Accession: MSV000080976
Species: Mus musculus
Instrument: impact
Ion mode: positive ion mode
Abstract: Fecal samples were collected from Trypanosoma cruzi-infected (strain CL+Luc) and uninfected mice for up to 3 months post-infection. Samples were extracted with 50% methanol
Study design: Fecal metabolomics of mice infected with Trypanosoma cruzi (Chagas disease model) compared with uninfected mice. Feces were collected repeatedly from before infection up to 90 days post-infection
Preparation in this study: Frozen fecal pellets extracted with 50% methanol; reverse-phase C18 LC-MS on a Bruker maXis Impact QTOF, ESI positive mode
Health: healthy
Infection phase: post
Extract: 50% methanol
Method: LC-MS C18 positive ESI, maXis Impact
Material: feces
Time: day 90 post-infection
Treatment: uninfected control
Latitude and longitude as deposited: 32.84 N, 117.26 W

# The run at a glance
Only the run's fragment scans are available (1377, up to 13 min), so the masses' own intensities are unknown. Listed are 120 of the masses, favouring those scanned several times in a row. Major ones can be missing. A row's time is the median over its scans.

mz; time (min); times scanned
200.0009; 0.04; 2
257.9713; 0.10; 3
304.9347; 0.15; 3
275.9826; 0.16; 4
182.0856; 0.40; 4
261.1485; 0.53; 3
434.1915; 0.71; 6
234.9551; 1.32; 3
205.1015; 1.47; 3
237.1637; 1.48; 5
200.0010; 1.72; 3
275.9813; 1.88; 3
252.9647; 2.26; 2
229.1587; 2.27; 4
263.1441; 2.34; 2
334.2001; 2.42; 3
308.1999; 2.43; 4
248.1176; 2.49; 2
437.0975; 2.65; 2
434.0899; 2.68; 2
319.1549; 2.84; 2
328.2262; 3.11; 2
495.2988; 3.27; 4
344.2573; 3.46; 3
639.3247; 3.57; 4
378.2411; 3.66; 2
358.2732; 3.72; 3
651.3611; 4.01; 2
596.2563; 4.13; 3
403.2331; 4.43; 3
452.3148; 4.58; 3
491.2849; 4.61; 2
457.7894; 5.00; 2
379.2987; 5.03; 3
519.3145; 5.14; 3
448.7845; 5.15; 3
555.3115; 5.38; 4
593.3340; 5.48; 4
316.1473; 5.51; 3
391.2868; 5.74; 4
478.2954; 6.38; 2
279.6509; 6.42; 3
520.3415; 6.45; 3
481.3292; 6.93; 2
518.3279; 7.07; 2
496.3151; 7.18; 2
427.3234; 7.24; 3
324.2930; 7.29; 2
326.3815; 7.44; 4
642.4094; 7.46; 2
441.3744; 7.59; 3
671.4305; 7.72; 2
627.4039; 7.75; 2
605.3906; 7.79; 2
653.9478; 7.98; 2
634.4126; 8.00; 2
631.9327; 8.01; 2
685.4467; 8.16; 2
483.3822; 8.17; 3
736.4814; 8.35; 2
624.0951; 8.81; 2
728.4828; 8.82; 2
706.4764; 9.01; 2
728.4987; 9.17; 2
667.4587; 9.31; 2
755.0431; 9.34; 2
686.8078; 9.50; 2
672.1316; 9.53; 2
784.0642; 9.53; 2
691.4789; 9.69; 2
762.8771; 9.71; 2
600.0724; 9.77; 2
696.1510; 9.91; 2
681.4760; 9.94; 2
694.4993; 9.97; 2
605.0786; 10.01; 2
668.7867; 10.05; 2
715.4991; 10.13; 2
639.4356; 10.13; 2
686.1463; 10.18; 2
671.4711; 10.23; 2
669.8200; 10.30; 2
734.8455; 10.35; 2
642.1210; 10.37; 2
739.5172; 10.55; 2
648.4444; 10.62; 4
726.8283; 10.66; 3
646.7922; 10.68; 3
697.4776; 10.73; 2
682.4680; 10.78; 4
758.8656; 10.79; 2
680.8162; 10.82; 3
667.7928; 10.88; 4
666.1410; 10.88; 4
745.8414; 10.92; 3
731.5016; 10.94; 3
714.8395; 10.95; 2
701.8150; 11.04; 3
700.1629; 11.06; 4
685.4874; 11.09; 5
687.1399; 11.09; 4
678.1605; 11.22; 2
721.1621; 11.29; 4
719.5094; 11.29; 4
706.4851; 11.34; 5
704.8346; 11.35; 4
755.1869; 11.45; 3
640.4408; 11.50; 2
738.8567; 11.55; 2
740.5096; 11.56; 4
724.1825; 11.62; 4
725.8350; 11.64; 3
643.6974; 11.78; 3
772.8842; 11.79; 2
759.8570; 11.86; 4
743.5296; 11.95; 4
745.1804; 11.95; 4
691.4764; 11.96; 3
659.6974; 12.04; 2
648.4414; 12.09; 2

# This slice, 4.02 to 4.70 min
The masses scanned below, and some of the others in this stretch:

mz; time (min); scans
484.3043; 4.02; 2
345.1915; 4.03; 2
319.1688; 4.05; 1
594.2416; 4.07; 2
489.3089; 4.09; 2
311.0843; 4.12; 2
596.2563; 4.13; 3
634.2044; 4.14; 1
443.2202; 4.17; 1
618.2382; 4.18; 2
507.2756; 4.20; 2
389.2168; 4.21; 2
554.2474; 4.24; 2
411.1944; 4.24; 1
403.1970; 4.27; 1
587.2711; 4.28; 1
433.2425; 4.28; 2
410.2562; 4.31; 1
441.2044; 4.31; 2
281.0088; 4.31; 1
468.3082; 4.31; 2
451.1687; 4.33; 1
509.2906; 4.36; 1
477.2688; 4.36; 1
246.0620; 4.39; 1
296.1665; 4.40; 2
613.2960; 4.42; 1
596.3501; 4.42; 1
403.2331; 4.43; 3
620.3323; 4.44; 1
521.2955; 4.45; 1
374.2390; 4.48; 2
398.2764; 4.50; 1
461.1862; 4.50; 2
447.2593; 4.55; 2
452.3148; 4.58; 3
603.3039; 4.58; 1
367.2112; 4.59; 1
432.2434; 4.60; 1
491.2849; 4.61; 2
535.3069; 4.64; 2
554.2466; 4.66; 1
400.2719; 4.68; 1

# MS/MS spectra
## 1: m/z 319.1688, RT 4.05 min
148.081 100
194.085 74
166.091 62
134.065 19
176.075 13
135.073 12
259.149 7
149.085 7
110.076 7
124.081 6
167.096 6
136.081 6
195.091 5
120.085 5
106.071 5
Composition C17H23N2O4+; not identified further. This scan alone may not settle the call. Much of the strong signal is not assigned to this ion.

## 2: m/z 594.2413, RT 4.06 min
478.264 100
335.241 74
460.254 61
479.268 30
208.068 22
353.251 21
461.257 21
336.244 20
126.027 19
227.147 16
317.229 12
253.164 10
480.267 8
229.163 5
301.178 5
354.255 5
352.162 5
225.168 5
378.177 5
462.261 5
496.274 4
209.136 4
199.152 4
C26H44NO10S2+; most likely C26H43NO10S2 as [M+H]+. No structure assigned. Likely class: Steroids and steroid derivatives.
Structure candidates for C26H43NO10S2 [M+H]+, most likely first:
CC(CCC(=O)NCCS(=O)(=O)O)C1CCC2C3C(=O)CC4CC(OS(=O)(=O)O)CCC4(C)C3CC(O)C12C (in silico) 0.04
CC(CCC(=O)NCCS(=O)(=O)O)C1CCC2C3C(OS(=O)(=O)O)CC4CC(=O)CCC4(C)C3CC(O)C12C (in silico) 0.03
CC(CCC(=O)NCCS(=O)(=O)O)C1CCC2C3C(O)CC4CC(=O)CCC4(C)C3CC(OS(=O)(=O)O)C12C (in silico) 0.03
something else 0.90
Peak formulas, by exact mass:
m/z 199.152 C12H23S+
m/z 209.136 C13H21S+
m/z 225.168 C14H25S+
m/z 227.147 C13H23OS+
m/z 229.163 C13H25OS+
m/z 496.274 C26H42NO6S+

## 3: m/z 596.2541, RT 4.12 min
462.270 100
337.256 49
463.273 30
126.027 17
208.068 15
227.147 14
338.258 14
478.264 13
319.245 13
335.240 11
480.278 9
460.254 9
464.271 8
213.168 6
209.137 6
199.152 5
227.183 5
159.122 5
[M+H]+ of C26H45NO10S2; a weak lead is 3-Sulfocholyltaurine, CC(CCC(=O)NCCS(=O)(=O)O)C1CCC2C3C(O)CC4CC(OS(=O)(=O)O)CCC4(C)C3CC(O)C12C or something close to it. Likely class: Steroids and steroid derivatives.
Structure candidates for C26H45NO10S2 [M+H]+, most likely first:
3-Sulfocholyltaurine, CC(CCC(=O)NCCS(=O)(=O)O)C1CCC2C3C(O)CC4CC(OS(=O)(=O)O)CCC4(C)C3CC(O)C12C 0.40
CC(CCC(=O)NCCS(=O)(=O)O)C1CCC2C3C(OS(=O)(=O)O)CC4CC(O)CCC4(C)C3CC(O)C12C 0.13
CC(CCC(=O)NCCS(=O)(=O)O)C1CCC2C3C(OS(=O)(=O)O)C(O)C4CC(O)CCC4(C)C3CCC12C 0.06
something else 0.41
Peak formulas, by exact mass:
m/z 159.122 C9H19S+
m/z 199.152 C12H23S+
m/z 209.137 C13H21S+
m/z 213.168 C13H25S+
m/z 227.147 C13H23OS+
m/z 227.183 C14H27S+

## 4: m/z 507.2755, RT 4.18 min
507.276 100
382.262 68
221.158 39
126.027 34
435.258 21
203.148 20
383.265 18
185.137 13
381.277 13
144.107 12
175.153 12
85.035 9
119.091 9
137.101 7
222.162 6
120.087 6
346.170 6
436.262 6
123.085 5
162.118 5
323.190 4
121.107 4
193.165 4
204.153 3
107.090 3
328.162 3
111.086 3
Tentative composition C23H43N2O8S+.
Peak formulas, by exact mass:
m/z 119.091 C6H15S+
m/z 185.137 C11H21S+
m/z 203.148 C11H23OS+
m/z 221.158 C11H25O2S+
m/z 328.162 C16H26NO4S+
m/z 346.170 C16H28NO5S+
m/z 435.258 C20H39N2O6S+
m/z 507.276 precursor

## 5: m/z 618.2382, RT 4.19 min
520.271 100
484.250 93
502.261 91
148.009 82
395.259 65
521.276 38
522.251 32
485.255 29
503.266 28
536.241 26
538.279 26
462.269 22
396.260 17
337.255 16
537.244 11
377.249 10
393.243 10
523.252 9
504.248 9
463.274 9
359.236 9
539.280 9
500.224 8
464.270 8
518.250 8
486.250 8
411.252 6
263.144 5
Comes out with scan 3, and together they fit one molecule, C26H45NO10S2, as [M+H]+ there and [M+Na]+ here. The ion is then C26H45NNaO10S2+.
Peak formulas, by exact mass:
m/z 522.251 C25H41NNaO7S+
m/z 536.241 C24H42NO8S2+

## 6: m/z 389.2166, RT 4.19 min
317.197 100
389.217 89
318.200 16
Tentatively CCCCOCCOCCOCCOCCOCCOCCC(=O)O (C17H34O8, [M+Na]+). This scan alone may not settle the call.
Structure candidates for C17H34O8 [M+Na]+, most likely first:
CCCCOCCOCCOCCOCCOCCOCCC(=O)O 0.63
something else 0.37

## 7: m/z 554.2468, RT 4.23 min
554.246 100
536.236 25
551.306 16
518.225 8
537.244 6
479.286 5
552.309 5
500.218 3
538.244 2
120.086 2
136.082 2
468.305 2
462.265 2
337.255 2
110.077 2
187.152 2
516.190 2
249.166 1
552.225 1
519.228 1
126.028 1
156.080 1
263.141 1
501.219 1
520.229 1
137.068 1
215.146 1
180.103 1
Losses from the precursor: H2O to 536.236, 2 H2O to 518.225, 3 H2O to 500.218.

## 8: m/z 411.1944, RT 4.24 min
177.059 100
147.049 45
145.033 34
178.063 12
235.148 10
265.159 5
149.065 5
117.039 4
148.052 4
Likely COc1cc(C=CC(=O)NCCCCNC(=O)C=Cc2ccc(O)cc2)ccc1O (C23H26N2O5, [M+H]+). Likely class: Cinnamic acids and derivatives. This scan alone may not settle the call.
Structure candidates for C23H26N2O5 [M+H]+, most likely first:
COc1cc(C=CC(=O)NCCCCNC(=O)C=Cc2ccc(O)cc2)ccc1O 0.74
something else 0.26
Peak formulas, by exact mass:
m/z 235.148 C18H19+
m/z 265.159 C19H21O+

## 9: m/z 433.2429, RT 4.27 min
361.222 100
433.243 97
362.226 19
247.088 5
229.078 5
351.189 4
C19H38NaO9+; most likely C19H38O9 as [M+Na]+. No structure assigned.
Structure candidates for C19H38O9 [M+Na]+, most likely first:
CCCCOCCOCCOCCOCCOCCOCCOCCC(=O)O 0.23
something else 0.77

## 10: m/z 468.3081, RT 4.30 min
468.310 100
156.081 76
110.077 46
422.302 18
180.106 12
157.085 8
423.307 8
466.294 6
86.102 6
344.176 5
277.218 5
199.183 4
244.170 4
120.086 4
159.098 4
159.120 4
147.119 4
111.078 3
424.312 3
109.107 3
C24H42N3O6+; most likely C24H41N3O6 as [M+H]+. No structure assigned. This scan alone may not settle the call.
Peak formulas, by exact mass:
m/z 147.119 C11H15+
m/z 156.081 C11H10N+
m/z 199.183 C11H23N2O+
m/z 244.170 C16H22NO+
m/z 277.218 C18H29O2+
m/z 422.302 C23H40N3O4+
m/z 468.310 precursor

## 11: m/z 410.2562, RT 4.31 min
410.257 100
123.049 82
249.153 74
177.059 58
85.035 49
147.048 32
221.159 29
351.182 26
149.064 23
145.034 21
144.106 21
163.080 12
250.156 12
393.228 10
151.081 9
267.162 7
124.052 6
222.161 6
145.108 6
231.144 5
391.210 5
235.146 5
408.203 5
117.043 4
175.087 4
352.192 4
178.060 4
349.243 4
Tentative composition C22H36NO6+. Much of the strong signal is not assigned to this ion.

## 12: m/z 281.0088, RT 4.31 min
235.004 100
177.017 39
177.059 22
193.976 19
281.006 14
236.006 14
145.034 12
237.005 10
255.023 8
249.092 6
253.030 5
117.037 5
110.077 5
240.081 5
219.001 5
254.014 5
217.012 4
Tentative formulas, best first: C7H9N2O8S+ 0.42. Losses from the precursor: CH2O2 to 235.004.

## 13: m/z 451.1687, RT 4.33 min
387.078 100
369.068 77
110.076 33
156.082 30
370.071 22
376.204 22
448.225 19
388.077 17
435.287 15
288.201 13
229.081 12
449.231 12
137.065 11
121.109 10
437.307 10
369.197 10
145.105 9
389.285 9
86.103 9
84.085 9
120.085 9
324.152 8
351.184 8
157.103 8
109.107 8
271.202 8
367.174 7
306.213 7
Low-mass fragments fit 157.103 C12H13+, 156.082 C11H10N+.

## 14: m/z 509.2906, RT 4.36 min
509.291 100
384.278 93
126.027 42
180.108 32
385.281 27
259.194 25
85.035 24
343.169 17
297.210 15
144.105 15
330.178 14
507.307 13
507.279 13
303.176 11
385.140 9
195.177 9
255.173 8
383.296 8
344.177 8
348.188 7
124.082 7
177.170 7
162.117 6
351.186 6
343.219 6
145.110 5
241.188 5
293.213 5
C23H45N2O8S+; most likely C23H44N2O8S as [M+H]+. No structure assigned.
Structure candidates for C23H44N2O8S [M+H]+, most likely first:
C[N+](C)(C)CC(CC(=O)[O-])OC(=O)CCCCCCCCCCCCC(=O)NCCS(=O)(=O)O (in silico) 0.23
something else 0.77
Peak formulas, by exact mass:
m/z 180.108 C7H18NO2S+
m/z 195.177 C13H23O+
m/z 255.173 C13H23N2O3+
m/z 259.194 C14H27O4+
m/z 293.213 C18H29O3+
m/z 303.176 C14H27N2O3S+
m/z 330.178 C16H28NO4S+
m/z 344.177 C13H30NO7S+
m/z 348.188 C16H30NO5S+
m/z 351.186 C16H31O6S+
m/z 383.296 C21H39N2O4+
m/z 384.278 C21H38NO5+
m/z 509.291 precursor

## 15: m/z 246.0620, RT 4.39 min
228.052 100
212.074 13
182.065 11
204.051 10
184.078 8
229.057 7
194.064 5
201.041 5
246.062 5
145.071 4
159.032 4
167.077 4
Tentative composition C13H12NO2S+. This scan alone may not settle the call.

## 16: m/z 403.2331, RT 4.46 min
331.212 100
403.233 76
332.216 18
C18H36NaO8+; most likely C18H36O8 as [M+Na]+. No structure assigned.

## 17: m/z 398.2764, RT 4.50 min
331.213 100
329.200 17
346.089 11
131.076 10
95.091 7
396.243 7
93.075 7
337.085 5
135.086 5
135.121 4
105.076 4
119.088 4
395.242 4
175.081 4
Appears at about the same time as scan 16, and together they fit one molecule, C18H36O8, as [M+Na]+ there and [M+NH4]+ here. So this ion is probably C18H40NO8+.
Peak formulas, by exact mass:
m/z 331.213 C17H31O6+

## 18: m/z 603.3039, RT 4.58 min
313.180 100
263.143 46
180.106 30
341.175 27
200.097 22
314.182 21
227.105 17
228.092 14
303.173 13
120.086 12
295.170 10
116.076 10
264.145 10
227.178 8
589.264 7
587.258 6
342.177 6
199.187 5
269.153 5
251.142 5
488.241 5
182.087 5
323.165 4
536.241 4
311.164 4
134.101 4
Tentative composition C30H43N4O9+.
Peak formulas, by exact mass:
m/z 227.105 C10H15N2O4+
m/z 227.178 C12H23N2O2+
m/z 251.142 C13H19N2O3+
m/z 488.241 C25H34N3O7+
m/z 536.241 C29H34N3O7+

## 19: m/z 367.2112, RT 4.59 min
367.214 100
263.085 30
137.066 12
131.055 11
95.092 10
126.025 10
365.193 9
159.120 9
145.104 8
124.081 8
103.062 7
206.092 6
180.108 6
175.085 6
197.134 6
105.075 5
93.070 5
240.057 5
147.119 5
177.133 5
Low-mass fragments fit 147.119 C11H15+, 93.070 C7H9+.

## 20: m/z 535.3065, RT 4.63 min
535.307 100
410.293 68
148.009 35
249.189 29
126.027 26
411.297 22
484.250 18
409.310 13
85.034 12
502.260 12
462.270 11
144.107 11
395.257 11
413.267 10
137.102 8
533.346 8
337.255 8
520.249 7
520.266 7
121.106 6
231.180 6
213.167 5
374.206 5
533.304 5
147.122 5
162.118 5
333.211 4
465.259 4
Tentative composition C25H47N2O8S+.
Structure candidates for C25H46N2O8S [M+H]+, most likely first:
C[N+](C)(C)CC(CC(=O)[O-])OC(=O)CCCCCCCC=CCCCCCC(=O)NCCS(=O)(=O)O (in silico) 0.22
something else 0.78
Peak formulas, by exact mass:
m/z 147.122 C8H19S+
m/z 213.167 C13H25S+
m/z 231.180 C13H27OS+
m/z 249.189 C13H29O2S+
m/z 333.211 C17H33O4S+

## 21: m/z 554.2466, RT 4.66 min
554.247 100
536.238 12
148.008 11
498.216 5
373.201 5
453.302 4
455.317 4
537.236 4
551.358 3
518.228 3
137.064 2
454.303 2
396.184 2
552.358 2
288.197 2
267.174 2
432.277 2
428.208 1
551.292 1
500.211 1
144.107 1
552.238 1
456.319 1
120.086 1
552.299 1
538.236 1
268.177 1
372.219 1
Losses from the precursor: H2O to 536.238, 2 H2O to 518.228.

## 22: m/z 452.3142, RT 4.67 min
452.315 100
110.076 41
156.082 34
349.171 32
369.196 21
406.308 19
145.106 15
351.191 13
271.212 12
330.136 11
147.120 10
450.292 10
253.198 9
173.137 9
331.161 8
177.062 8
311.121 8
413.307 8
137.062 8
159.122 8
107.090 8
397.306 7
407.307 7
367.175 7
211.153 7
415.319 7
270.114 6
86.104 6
C24H42N3O5+; most likely C24H41N3O5 as [M+H]+. No structure assigned.

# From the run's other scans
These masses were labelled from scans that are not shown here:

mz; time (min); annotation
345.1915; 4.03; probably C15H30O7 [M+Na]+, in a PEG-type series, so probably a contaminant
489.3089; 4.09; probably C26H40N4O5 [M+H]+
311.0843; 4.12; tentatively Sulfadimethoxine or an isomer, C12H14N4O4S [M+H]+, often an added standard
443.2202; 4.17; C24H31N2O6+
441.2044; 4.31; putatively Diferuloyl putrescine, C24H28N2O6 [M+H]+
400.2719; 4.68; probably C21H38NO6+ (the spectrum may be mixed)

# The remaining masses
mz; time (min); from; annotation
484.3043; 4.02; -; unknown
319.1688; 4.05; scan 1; probably C17H23N2O4+ (the spectrum may be mixed)
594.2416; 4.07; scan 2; probably C26H43NO10S2 [M+H]+
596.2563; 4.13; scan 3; tentatively 3-Sulfocholyltaurine or an isomer, C26H45NO10S2 [M+H]+
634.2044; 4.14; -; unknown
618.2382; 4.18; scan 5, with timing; probably [M+Na]+ of the molecule that gives 596.2563 (tentatively 3-Sulfocholyltaurine or an isomer)
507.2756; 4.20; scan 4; tentatively C23H43N2O8S+
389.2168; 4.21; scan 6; tentatively CCCCOCCOCCOCCOCCOCCOCCC(=O)O, C17H34O8 [M+Na]+, usually a lab contaminant
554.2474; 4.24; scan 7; unknown
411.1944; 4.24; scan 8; likely COc1cc(C=CC(=O)NCCCCNC(=O)C=Cc2ccc(O)cc2)ccc1O, C23H26N2O5 [M+H]+
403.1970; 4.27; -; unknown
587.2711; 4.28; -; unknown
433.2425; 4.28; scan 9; probably C19H38O9 [M+Na]+, in a PEG-type series, so probably a contaminant
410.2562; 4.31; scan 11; tentatively C22H36NO6+ (the spectrum may be mixed)
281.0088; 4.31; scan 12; unknown
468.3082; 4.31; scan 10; probably C24H41N3O6 [M+H]+
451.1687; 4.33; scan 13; unknown
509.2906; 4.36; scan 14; probably C23H44N2O8S [M+H]+
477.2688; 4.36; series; probably a PEG-type polymer or detergent, one of a series 44.026 Da apart in neutral mass
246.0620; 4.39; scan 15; tentatively C13H12NO2S+
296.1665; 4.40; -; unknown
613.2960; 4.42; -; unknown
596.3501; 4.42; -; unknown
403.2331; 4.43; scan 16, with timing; probably [M+Na]+ of the molecule that gives 398.2764 (C18H36O8)
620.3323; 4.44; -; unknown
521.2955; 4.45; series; probably a PEG-type polymer or detergent, one of a series 44.026 Da apart in neutral mass
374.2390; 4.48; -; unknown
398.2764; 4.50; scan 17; probably C18H36O8 [M+NH4]+
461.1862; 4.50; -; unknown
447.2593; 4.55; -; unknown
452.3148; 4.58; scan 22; probably C24H41N3O5 [M+H]+
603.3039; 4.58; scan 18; tentatively C30H43N4O9+
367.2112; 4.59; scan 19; unknown
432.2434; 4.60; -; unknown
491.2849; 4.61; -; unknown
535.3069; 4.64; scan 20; tentatively C25H47N2O8S+
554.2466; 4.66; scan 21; unknown

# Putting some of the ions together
- At 4.13 min, 2 masses probably come from one molecule, tentatively 3-Sulfocholyltaurine or an isomer (C26H45NO10S2): 596.2563 [M+H]+ and 618.2382 [M+Na]+.
- At 4.50 min, 2 masses probably come from one molecule, C18H36O8: 398.2764 [M+NH4]+ and 403.2331 [M+Na]+.